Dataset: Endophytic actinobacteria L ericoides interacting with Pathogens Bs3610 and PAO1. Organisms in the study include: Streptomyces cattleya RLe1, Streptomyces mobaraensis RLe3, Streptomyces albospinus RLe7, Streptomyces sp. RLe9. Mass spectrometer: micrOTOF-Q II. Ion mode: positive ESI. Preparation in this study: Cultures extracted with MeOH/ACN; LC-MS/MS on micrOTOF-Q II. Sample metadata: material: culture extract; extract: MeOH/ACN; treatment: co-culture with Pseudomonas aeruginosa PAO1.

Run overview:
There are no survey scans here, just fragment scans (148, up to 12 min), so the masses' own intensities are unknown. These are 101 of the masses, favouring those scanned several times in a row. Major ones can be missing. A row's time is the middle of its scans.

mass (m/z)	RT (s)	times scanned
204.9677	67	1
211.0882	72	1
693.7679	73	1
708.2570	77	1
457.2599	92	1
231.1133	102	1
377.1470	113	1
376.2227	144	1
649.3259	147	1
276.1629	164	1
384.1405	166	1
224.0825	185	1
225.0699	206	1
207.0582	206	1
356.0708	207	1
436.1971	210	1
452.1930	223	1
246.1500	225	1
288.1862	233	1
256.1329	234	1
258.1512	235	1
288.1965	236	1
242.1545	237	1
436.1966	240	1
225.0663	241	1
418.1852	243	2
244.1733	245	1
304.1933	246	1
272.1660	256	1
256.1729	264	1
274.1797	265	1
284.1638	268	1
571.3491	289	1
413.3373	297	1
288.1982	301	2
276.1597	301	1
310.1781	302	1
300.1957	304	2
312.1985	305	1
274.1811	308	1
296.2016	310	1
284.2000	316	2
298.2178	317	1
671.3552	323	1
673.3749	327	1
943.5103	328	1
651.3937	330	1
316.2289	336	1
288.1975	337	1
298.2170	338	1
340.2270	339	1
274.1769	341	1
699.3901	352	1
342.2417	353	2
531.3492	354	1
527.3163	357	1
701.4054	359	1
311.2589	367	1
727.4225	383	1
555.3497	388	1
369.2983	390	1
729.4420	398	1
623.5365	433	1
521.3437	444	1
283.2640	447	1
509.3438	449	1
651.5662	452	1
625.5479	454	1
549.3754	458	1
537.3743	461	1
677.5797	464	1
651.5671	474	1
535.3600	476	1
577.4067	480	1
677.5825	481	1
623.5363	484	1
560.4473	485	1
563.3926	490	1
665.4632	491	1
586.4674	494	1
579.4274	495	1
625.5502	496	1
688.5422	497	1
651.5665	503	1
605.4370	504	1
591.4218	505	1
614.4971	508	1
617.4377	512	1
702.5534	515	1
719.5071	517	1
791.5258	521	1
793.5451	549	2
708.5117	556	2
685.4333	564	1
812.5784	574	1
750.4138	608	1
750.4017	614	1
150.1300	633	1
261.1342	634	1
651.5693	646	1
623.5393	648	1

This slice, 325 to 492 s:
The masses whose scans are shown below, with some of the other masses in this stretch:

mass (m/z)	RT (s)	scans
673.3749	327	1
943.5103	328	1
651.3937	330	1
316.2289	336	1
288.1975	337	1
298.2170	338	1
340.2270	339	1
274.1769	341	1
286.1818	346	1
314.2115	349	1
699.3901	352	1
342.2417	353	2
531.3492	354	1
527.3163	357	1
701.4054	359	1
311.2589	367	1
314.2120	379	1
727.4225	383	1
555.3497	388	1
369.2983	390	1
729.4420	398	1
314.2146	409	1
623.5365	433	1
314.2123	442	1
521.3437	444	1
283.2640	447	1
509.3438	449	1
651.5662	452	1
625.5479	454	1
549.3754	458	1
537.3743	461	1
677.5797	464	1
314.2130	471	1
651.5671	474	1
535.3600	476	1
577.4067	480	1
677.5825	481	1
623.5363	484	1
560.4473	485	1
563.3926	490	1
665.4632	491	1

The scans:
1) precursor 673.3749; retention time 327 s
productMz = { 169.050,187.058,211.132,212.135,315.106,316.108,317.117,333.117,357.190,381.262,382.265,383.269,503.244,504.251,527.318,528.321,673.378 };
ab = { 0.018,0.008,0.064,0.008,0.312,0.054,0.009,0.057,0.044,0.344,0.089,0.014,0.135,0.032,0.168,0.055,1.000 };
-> [M+Na]+ of C32H58O13; a weak lead is Rha-Rha-C10-C10, CCCCCCCC(CC(=O)O)OC(=O)CC(CCCCCCC)OC1OC(C)C(O)C(O)C1OC1OC(C)C(O)C(O)C1O or something close to it. (p = 0.67).
Fragment ions: 673.378 = C32H58NaO13+ precursor | 527.318 = C26H48NaO9+ | 503.244 = C22H40NaO11+

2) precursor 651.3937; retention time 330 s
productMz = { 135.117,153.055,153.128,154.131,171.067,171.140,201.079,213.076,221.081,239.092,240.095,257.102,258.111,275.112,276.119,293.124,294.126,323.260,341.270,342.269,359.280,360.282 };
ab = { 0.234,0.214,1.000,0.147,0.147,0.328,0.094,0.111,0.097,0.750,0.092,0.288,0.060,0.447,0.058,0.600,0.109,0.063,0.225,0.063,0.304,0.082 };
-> Appears at about the same time as scan 1, and the two masses fit one molecule, C32H58O13, as [M+Na]+ there and [M+H]+ here. The ion is then C32H59O13+.
Possible structures for C32H58O13 [M+H]+ (probability): Rha-Rha-C10-C10, CCCCCCCC(CC(=O)O)OC(=O)CC(CCCCCCC)OC1OC(C)C(O)C(O)C1OC1OC(C)C(O)C(O)C1O: 0.49 | CCCCCCCC(CC(=O)O)OC(=O)CC(CCCCCCC)OC1OC(C)C(O)C(OC2OC(C)C(O)C(O)C2O)C1O: 0.08 | not listed: 0.43
Fragment ions: 359.280 = C20H39O5+ | 341.270 = C20H37O4+ | 323.260 = C20H35O3+ | 293.124 = C12H21O8+ | 275.112 = C12H19O7+ | 257.102 = C12H17O6+ | 239.092 = C12H15O5+ | 221.081 = C12H13O4+ | 213.076 = C10H13O5+ | 201.079 = C9H13O5+ | 171.140 = C10H19O2+ | 171.067 = C8H11O4+ | 153.128 = C10H17O+ | 153.055 = C8H9O3+ | 135.117 = C10H15+

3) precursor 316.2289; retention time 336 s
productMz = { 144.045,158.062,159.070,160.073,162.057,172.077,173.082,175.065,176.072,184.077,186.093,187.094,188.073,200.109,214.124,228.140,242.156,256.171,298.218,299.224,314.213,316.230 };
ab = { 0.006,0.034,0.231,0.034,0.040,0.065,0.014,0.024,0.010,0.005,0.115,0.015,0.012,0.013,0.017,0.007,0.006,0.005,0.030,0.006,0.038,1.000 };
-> C20H30NO2+; most likely C20H29NO2 as [M+H]+. No structure assigned. (p = 0.99).
Possible structures for C20H29NO2 [M+H]+ (probability): CCCCCCCCCCCc1cc(O)c2ccccc2[n+]1[O-] (in silico): 0.13 | not listed: 0.87
Fragment ions: 316.230 = C20H30NO2+ precursor | 298.218 = C20H28NO+ (loss of H2O) | 214.124 = C14H16NO+ | 200.109 = C13H14NO+ | 188.073 = C11H10NO2+ | 186.093 = C12H12NO+ | 176.072 = C10H10NO2+ | 172.077 = C11H10NO+ | 162.057 = C9H8NO2+ | 158.062 = C10H8NO+

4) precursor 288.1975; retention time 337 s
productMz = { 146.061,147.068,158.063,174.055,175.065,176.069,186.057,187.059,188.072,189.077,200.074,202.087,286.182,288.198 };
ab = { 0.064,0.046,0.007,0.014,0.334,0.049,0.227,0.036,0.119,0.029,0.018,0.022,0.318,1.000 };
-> The ion is C18H26NO2+.

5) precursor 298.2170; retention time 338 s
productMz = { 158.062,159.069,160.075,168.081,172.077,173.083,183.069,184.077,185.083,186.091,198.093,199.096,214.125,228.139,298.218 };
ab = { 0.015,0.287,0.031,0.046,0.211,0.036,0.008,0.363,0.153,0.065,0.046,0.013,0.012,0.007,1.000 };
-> Elutes with scan 3, and the two masses fit one molecule, C20H29NO2, as [M+H]+ there and [M+H-H2O]+ here. Going by this scan only: Level 3: C20H27NO | [M+H]+ | c12ccccc1[nH]c(CC=CCCCCCCCC)cc2=O or isomer Branching and double-bond position are not determined by this spectrum.
Fragment ions: 298.218 = C20H28NO+ precursor | 228.139 = C15H18NO+ (loss of C5H10) | 214.125 = C14H16NO+ (loss of C6H12) | 198.093 = C13H12NO+ | 186.091 = C12H12NO+ | 184.077 = C12H10NO+ | 172.077 = C11H10NO+ | 158.062 = C10H8NO+

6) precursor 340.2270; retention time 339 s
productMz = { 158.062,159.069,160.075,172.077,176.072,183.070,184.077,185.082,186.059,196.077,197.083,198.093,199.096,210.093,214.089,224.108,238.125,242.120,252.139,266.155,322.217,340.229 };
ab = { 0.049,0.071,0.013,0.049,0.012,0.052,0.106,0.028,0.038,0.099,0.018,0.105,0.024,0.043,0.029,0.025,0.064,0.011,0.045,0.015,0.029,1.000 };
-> Precursor loses H2O to 322.217. Ranked ion formulas (unconfirmed): C22H30NO2+ 0.87. The first would be C22H29NO2 as [M+H]+. Assuming C22H30NO2+: assigned ions: 322.217 C22H28NO+, 266.155 C18H20NO+, 252.139 C17H18NO+, 242.120 C15H16NO2+, 238.125 C16H16NO+, 224.108 C15H14NO+, 214.089 C13H12NO2+, 210.093 C14H12NO+, 198.093 C13H12NO+, 196.077 C13H10NO+, 184.077 C12H10NO+, 176.072 C10H10NO2+, 172.077 C11H10NO+, 160.075 C10H10NO+, 158.062 C10H8NO+. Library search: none. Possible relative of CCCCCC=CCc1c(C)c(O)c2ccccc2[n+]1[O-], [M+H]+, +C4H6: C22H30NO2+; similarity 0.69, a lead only.

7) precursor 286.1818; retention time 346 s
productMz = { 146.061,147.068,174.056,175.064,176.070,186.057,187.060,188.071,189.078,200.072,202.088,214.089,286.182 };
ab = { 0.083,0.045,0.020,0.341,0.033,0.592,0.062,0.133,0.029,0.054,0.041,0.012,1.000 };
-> C18H24NO2+; most likely C18H23NO2 as [M+H]+. No structure assigned. (p = 0.97).
Fragment ions: 286.182 = C18H24NO2+ precursor | 202.088 = C12H12NO2+ (loss of C6H12) | 200.072 = C12H10NO2+ (loss of C6H14) | 188.071 = C11H10NO2+ (loss of C7H14) | 186.057 = C11H8NO2+ | 146.061 = C9H8NO+

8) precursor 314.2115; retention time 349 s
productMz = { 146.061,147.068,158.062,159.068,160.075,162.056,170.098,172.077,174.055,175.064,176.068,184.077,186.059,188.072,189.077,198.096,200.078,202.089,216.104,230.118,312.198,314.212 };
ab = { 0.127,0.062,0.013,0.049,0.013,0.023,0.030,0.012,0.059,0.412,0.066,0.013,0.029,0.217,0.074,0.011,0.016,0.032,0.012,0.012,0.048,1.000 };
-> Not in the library, but it fragments like a known compound (CCCCCCCCC=CCc1[nH]c2ccccc2c(=O)c1C) offset by +1.9793 = +O -CH2. That gives C20H27NO2 ([M+H]+). The link is tentative.
Fragment ions: 314.212 = C20H28NO2+ precursor | 216.104 = C13H14NO2+ (loss of C7H14) | 202.089 = C12H12NO2+ | 188.072 = C11H10NO2+ | 184.077 = C12H10NO+ | 174.055 = C10H8NO2+ | 172.077 = C11H10NO+ | 146.061 = C9H8NO+

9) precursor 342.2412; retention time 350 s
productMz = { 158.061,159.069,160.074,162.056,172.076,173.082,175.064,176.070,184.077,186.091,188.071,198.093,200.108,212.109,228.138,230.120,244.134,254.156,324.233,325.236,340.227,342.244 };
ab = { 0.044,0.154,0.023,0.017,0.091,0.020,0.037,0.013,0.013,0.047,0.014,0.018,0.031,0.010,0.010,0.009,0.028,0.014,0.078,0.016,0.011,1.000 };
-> C22H32NO2+; most likely C22H31NO2 as [M+H]+. No structure assigned. (p = 0.98).
Fragment ions: 342.244 = C22H32NO2+ precursor | 324.233 = C22H30NO+ (loss of H2O) | 254.156 = C17H20NO+ (loss of C5H12O) | 244.134 = C15H18NO2+ (loss of C7H14) | 230.120 = C14H16NO2+ | 228.138 = C15H18NO+ | 212.109 = C14H14NO+ | 200.108 = C13H14NO+ | 198.093 = C13H12NO+ | 188.071 = C11H10NO2+ | 186.091 = C12H12NO+ | 184.077 = C12H10NO+ | 176.070 = C10H10NO2+ | 172.076 = C11H10NO+ | 162.056 = C9H8NO2+ | 158.061 = C10H8NO+

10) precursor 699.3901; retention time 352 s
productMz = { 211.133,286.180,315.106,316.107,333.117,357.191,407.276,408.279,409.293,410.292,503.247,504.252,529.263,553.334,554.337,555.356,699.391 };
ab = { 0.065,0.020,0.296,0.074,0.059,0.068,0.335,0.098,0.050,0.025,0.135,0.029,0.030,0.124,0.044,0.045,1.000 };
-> C34H60NaO13+; most likely C34H60O13 as [M+Na]+. No structure assigned. (p = 0.99). Class: Fatty Acyls.
Possible structures for C34H60O13 [M+Na]+ (probability): CCCCCCCC=CC(CC(=O)O)OC(=O)CC(CCCCCCC)OC1OC(C)C(O)C(O)C1OC1OC(C)C(O)C(O)C1O (in silico): 0.12 | not listed: 0.88
Fragment ions: 699.391 = C34H60NaO13+ precursor | 553.334 = C28H50NaO9+ | 407.276 = C22H40NaO5+

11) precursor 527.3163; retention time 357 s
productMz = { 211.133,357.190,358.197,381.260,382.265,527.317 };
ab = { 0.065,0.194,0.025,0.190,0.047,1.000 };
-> [M+Na]+ of C26H48O9; probably Rha-C10-C10, CCCCCCCC(CC(=O)O)OC(=O)CC(CCCCCCC)OC1OC(C)C(O)C(O)C1O or a near isomer. (p = 0.81). Class: Fatty Acyls.
Fragment ions: 527.317 = C26H48NaO9+ precursor | 381.260 = C20H38NaO5+

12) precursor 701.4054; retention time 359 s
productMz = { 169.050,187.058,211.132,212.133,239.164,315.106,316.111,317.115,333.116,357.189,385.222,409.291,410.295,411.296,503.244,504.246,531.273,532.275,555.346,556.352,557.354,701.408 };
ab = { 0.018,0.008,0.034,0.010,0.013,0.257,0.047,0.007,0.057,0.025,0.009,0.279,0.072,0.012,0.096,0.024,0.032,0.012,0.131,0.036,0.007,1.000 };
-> [M+Na]+ of C34H62O13; a weak lead is CCCCCCCCCC(CC(=O)O)OC(=O)CC(CCCCCCC)OC1OC(C)C(O)C(O)C1OC1OC(C)C(O)C(O)C1O or something close to it. (p = 0.52).
Possible structures for C34H62O13 [M+Na]+ (probability): CCCCCCCCCC(CC(=O)O)OC(=O)CC(CCCCCCC)OC1OC(C)C(O)C(O)C1OC1OC(C)C(O)C(O)C1O: 0.38 | not listed: 0.62
Fragment ions: 701.408 = C34H62NaO13+ precursor | 555.346 = C26H51O12+ | 503.244 = C22H40NaO11+ | 409.291 = C22H42NaO5+

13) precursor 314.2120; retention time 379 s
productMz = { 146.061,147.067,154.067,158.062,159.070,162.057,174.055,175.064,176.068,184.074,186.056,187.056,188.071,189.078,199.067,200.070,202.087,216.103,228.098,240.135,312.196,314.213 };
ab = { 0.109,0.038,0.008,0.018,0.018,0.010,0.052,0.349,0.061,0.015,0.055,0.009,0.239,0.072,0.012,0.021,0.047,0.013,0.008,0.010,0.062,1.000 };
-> C20H28NO2+; most likely C20H27NO2 as [M+H]+. No structure assigned. (p = 0.97).
Possible structures for C20H27NO2 [M+H]+ (probability): 1-hydroxy-2-[(Z)-undec-4-enyl]quinolin-4-one, CCCCCCC=CCCCc1cc(=O)c2ccccc2n1O: 0.11 | CCCCCCC=CCCCc1[nH]c2ccccc2c(=O)c1O (in silico): 0.03 | not listed: 0.86
Fragment ions: 314.213 = C20H28NO2+ precursor | 202.087 = C12H12NO2+ | 200.070 = C12H10NO2+ | 188.071 = C11H10NO2+ | 186.056 = C11H8NO2+ | 174.055 = C10H8NO2+ | 158.062 = C10H8NO+ | 146.061 = C9H8NO+

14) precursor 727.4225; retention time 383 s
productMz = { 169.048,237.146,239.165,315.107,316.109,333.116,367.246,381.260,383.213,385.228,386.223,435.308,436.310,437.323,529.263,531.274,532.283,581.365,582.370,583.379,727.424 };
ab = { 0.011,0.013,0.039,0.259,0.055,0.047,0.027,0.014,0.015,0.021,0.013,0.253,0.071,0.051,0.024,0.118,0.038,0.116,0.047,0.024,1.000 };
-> Precursor loses C6H10O4 to 581.365. Ranked ion formulas (unconfirmed): C45H59O8+ 0.17. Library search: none.

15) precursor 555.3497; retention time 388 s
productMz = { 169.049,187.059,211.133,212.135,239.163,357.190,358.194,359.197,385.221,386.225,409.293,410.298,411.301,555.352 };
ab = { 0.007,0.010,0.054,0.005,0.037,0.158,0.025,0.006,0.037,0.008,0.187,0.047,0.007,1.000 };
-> [M+Na]+ of C28H52O9; a weak lead is CCCCCCCCCC(CC(=O)O)OC(=O)CC(CCCCCCC)OC1OC(C)C(O)C(O)C1O or something close to it. (p = 0.52). Class: Fatty Acyls.
Possible structures for C28H52O9 [M+Na]+ (probability): CCCCCCCCCC(CC(=O)O)OC(=O)CC(CCCCCCC)OC1OC(C)C(O)C(O)C1O: 0.40 | CCCCCCCCCC(CC(=O)OC(CCCCCCC)CC(=O)O)OC1OC(C)C(O)C(O)C1O: 0.15 | not listed: 0.45
Fragment ions: 555.352 = C28H52NaO9+ precursor | 409.293 = C22H42NaO5+

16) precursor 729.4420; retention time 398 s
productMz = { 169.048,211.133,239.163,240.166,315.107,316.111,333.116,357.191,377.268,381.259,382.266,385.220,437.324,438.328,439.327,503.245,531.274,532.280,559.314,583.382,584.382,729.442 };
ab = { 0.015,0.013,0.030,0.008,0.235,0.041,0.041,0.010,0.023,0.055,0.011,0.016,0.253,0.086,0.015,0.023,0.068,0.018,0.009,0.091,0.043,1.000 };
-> C36H66NaO13+; most likely C36H66O13 as [M+Na]+. No structure assigned. (p = 0.87).
Possible structures for C36H66O13 [M+Na]+ (probability): CCCCCCCCCC(CC(=O)O)OC(=O)CC(CCCCCCCCC)OC1OC(C)C(O)C(O)C1OC1OC(C)C(O)C(O)C1O: 0.48 | not listed: 0.52
Fragment ions: 729.442 = C36H66NaO13+ precursor | 583.382 = C30H56NaO9+ | 531.274 = C24H44NaO11+ | 503.245 = C22H40NaO11+ | 169.048 = C6H10NaO4+

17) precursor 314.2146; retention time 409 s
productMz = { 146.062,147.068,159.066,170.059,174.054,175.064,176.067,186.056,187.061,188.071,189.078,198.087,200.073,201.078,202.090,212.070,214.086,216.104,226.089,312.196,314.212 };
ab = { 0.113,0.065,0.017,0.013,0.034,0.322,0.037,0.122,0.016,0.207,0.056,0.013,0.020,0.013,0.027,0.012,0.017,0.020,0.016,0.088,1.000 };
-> C20H28NO2+; most likely C20H27NO2 as [M+H]+. No structure assigned. (p = 0.84). Class: Quinolines and derivatives.
Possible structures for C20H27NO2 [M+H]+ (probability): 1-hydroxy-2-[(Z)-undec-4-enyl]quinolin-4-one, CCCCCCC=CCCCc1cc(=O)c2ccccc2n1O: 0.13 | 1-methoxy-3-methyl-2-[(E)-non-2-enyl]quinolin-4-one, CCCCCCC=CCc1c(C)c(=O)c2ccccc2n1OC: 0.04 | not listed: 0.83
Fragment ions: 314.212 = C20H28NO2+ precursor | 216.104 = C13H14NO2+ (loss of C7H14) | 214.086 = C13H12NO2+ | 200.073 = C12H10NO2+ | 188.071 = C11H10NO2+ | 186.056 = C11H8NO2+ | 174.054 = C10H8NO2+ | 170.059 = C11H8NO+ | 146.062 = C9H8NO+

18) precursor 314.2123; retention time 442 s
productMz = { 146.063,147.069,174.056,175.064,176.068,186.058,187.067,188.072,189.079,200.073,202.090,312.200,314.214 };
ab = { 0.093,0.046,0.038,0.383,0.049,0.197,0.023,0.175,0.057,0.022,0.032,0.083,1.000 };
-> C20H28NO2+; most likely C20H27NO2 as [M+H]+. No structure assigned. (p = 0.96). Class: Quinolines and derivatives.
Possible structures for C20H27NO2 [M+H]+ (probability): CCCCCCCCC=CCc1[nH]c2ccccc2c(=O)c1O (in silico): 0.15 | 1-hydroxy-2-[(Z)-undec-4-enyl]quinolin-4-one, CCCCCCC=CCCCc1cc(=O)c2ccccc2n1O: 0.08 | not listed: 0.77
Fragment ions: 314.214 = C20H28NO2+ precursor | 200.073 = C12H10NO2+ | 188.072 = C11H10NO2+ | 186.058 = C11H8NO2+ | 174.056 = C10H8NO2+ | 146.063 = C9H8NO+

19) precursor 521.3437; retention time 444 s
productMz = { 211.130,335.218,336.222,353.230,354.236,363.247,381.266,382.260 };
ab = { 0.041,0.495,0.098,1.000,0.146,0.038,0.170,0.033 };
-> Ranked ion formulas (unconfirmed): C29H49N2O4S+ 0.11. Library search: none.

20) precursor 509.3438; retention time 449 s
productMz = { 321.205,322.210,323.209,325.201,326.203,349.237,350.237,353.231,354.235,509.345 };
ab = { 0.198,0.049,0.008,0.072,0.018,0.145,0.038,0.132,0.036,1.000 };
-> Best ion formula, uncertain: C27H50NaO7+. (p = 0.53).
Fragment ions: 509.345 = C27H50NaO7+ precursor | 349.237 = C19H34NaO4+ | 321.205 = C17H30NaO4+

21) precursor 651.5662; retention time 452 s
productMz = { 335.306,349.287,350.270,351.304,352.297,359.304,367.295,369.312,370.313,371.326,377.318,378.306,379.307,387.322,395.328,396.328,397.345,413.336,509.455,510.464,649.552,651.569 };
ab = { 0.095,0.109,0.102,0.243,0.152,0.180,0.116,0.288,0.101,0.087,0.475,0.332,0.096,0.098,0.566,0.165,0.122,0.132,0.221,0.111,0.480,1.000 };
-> Ranked ion formulas (unconfirmed): C39H75N2O5+ 0.34. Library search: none.

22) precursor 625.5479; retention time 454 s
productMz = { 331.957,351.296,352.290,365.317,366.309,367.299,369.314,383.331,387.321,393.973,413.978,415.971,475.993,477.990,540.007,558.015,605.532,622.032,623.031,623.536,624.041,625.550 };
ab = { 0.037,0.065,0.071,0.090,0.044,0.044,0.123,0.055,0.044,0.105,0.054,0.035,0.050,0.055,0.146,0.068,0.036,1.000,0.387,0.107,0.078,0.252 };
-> Best ion formula, uncertain: C37H73N2O5+. A better scan would help confirm this. Much of the strong signal is not assigned to this ion.

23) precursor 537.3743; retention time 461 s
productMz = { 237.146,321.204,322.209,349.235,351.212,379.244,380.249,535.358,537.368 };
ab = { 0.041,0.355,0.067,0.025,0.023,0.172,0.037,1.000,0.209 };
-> Ranked ion formulas (unconfirmed): C30H53N2O4S+ 0.16. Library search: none.

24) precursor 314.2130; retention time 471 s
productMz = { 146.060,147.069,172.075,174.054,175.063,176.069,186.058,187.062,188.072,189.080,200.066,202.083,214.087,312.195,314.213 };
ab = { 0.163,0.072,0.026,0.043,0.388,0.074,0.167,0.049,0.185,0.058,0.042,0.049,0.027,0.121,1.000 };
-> C20H28NO2+; most likely C20H27NO2 as [M+H]+. No structure assigned. (p = 0.83). Class: Quinolines and derivatives.
Possible structures for C20H27NO2 [M+H]+ (probability): 1-hydroxy-2-[(Z)-undec-4-enyl]quinolin-4-one, CCCCCCC=CCCCc1cc(=O)c2ccccc2n1O: 0.13 | 1-methoxy-3-methyl-2-[(E)-non-2-enyl]quinolin-4-one, CCCCCCC=CCc1c(C)c(=O)c2ccccc2n1OC: 0.04 | not listed: 0.83
Fragment ions: 314.213 = C20H28NO2+ precursor | 214.087 = C13H12NO2+ | 188.072 = C11H10NO2+ | 186.058 = C11H8NO2+ | 174.054 = C10H8NO2+ | 172.075 = C11H10NO+ | 146.060 = C9H8NO+

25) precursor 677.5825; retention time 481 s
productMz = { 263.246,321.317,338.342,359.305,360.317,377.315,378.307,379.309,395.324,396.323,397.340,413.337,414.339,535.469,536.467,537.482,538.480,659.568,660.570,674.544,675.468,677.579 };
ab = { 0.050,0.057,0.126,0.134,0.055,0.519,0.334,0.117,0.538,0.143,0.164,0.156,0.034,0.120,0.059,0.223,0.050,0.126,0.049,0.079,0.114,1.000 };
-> The ion is C41H77N2O5+. (p = 0.97).
Fragment ions: 677.579 = C41H77N2O5+ precursor | 659.568 = C41H75N2O4+ (loss of H2O) | 538.480 = C33H64NO4+ | 536.467 = C33H62NO4+ | 535.469 = C34H63O4+ | 413.337 = C23H45N2O4+ | 397.340 = C23H45N2O3+ | 378.307 = C23H40NO3+ | 338.342 = C22H44NO+ | 321.317 = C22H41O+

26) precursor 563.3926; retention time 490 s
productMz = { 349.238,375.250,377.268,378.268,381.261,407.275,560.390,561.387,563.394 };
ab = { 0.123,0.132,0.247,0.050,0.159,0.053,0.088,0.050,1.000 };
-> Ranked ion formulas (unconfirmed): C28H55N2O9+ 0.11. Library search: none.

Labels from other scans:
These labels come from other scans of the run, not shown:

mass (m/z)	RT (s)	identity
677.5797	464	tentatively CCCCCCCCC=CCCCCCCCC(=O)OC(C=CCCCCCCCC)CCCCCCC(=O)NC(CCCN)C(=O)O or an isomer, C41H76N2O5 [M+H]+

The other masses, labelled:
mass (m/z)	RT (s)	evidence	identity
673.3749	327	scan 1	tentatively Rha-Rha-C10-C10 or an isomer, C32H58O13 [M+Na]+
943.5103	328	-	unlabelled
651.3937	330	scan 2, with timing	probably [M+H]+ of the molecule that gives 673.3749 (tentatively Rha-Rha-C10-C10 or an isomer)
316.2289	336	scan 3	probably C20H29NO2 [M+H]+
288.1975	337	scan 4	probably C18H26NO2+
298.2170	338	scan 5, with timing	tentatively CCCCCCCCC=CCc1cc(=O)c2ccccc2[nH]1 or an isomer, C20H27NO [M+H]+, though it may just be [M+H-H2O]+ of the molecule that gives 316.2289 (C20H29NO2)
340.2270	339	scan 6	unlabelled
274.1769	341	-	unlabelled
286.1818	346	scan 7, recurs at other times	probably C18H23NO2 [M+H]+ (perhaps background, or a peak's tail)
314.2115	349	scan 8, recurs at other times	probably C20H27NO2 [M+H]+ (perhaps background, or a peak's tail)
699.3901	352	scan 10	probably C34H60O13 [M+Na]+
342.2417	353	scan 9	probably C22H31NO2 [M+H]+
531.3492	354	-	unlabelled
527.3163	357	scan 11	likely Rha-C10-C10 or an isomer, C26H48O9 [M+Na]+
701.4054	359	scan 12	tentatively CCCCCCCCCC(CC(=O)O)OC(=O)CC(CCCCCCC)OC1OC(C)C(O)C(O)C1OC1OC(C)C(O)C(O)C1O or an isomer, C34H62O13 [M+Na]+
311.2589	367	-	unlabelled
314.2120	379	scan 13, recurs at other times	probably C20H27NO2 [M+H]+ (perhaps background, or a peak's tail)
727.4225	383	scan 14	unlabelled
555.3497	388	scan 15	tentatively CCCCCCCCCC(CC(=O)O)OC(=O)CC(CCCCCCC)OC1OC(C)C(O)C(O)C1O or an isomer, C28H52O9 [M+Na]+
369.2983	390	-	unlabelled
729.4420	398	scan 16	probably C36H66O13 [M+Na]+
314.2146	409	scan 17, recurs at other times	probably C20H27NO2 [M+H]+ (perhaps background, or a peak's tail)
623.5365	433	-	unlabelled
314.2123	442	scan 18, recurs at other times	probably C20H27NO2 [M+H]+ (perhaps background, or a peak's tail)
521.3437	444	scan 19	unlabelled
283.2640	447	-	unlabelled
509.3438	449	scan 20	tentatively C27H50NaO7+
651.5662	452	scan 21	unlabelled
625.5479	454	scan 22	tentatively C37H73N2O5+ (the spectrum may be mixed)
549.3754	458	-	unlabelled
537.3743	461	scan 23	unlabelled
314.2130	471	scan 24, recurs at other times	probably C20H27NO2 [M+H]+ (perhaps background, or a peak's tail)
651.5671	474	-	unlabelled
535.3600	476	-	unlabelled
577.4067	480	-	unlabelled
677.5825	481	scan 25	C41H77N2O5+
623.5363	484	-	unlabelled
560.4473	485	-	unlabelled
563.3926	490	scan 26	unlabelled
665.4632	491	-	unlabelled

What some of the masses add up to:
- At 327 s, 2 masses probably come from one molecule, tentatively Rha-Rha-C10-C10 or an isomer (C32H58O13): 673.3749 [M+Na]+ and 651.3937 [M+H]+.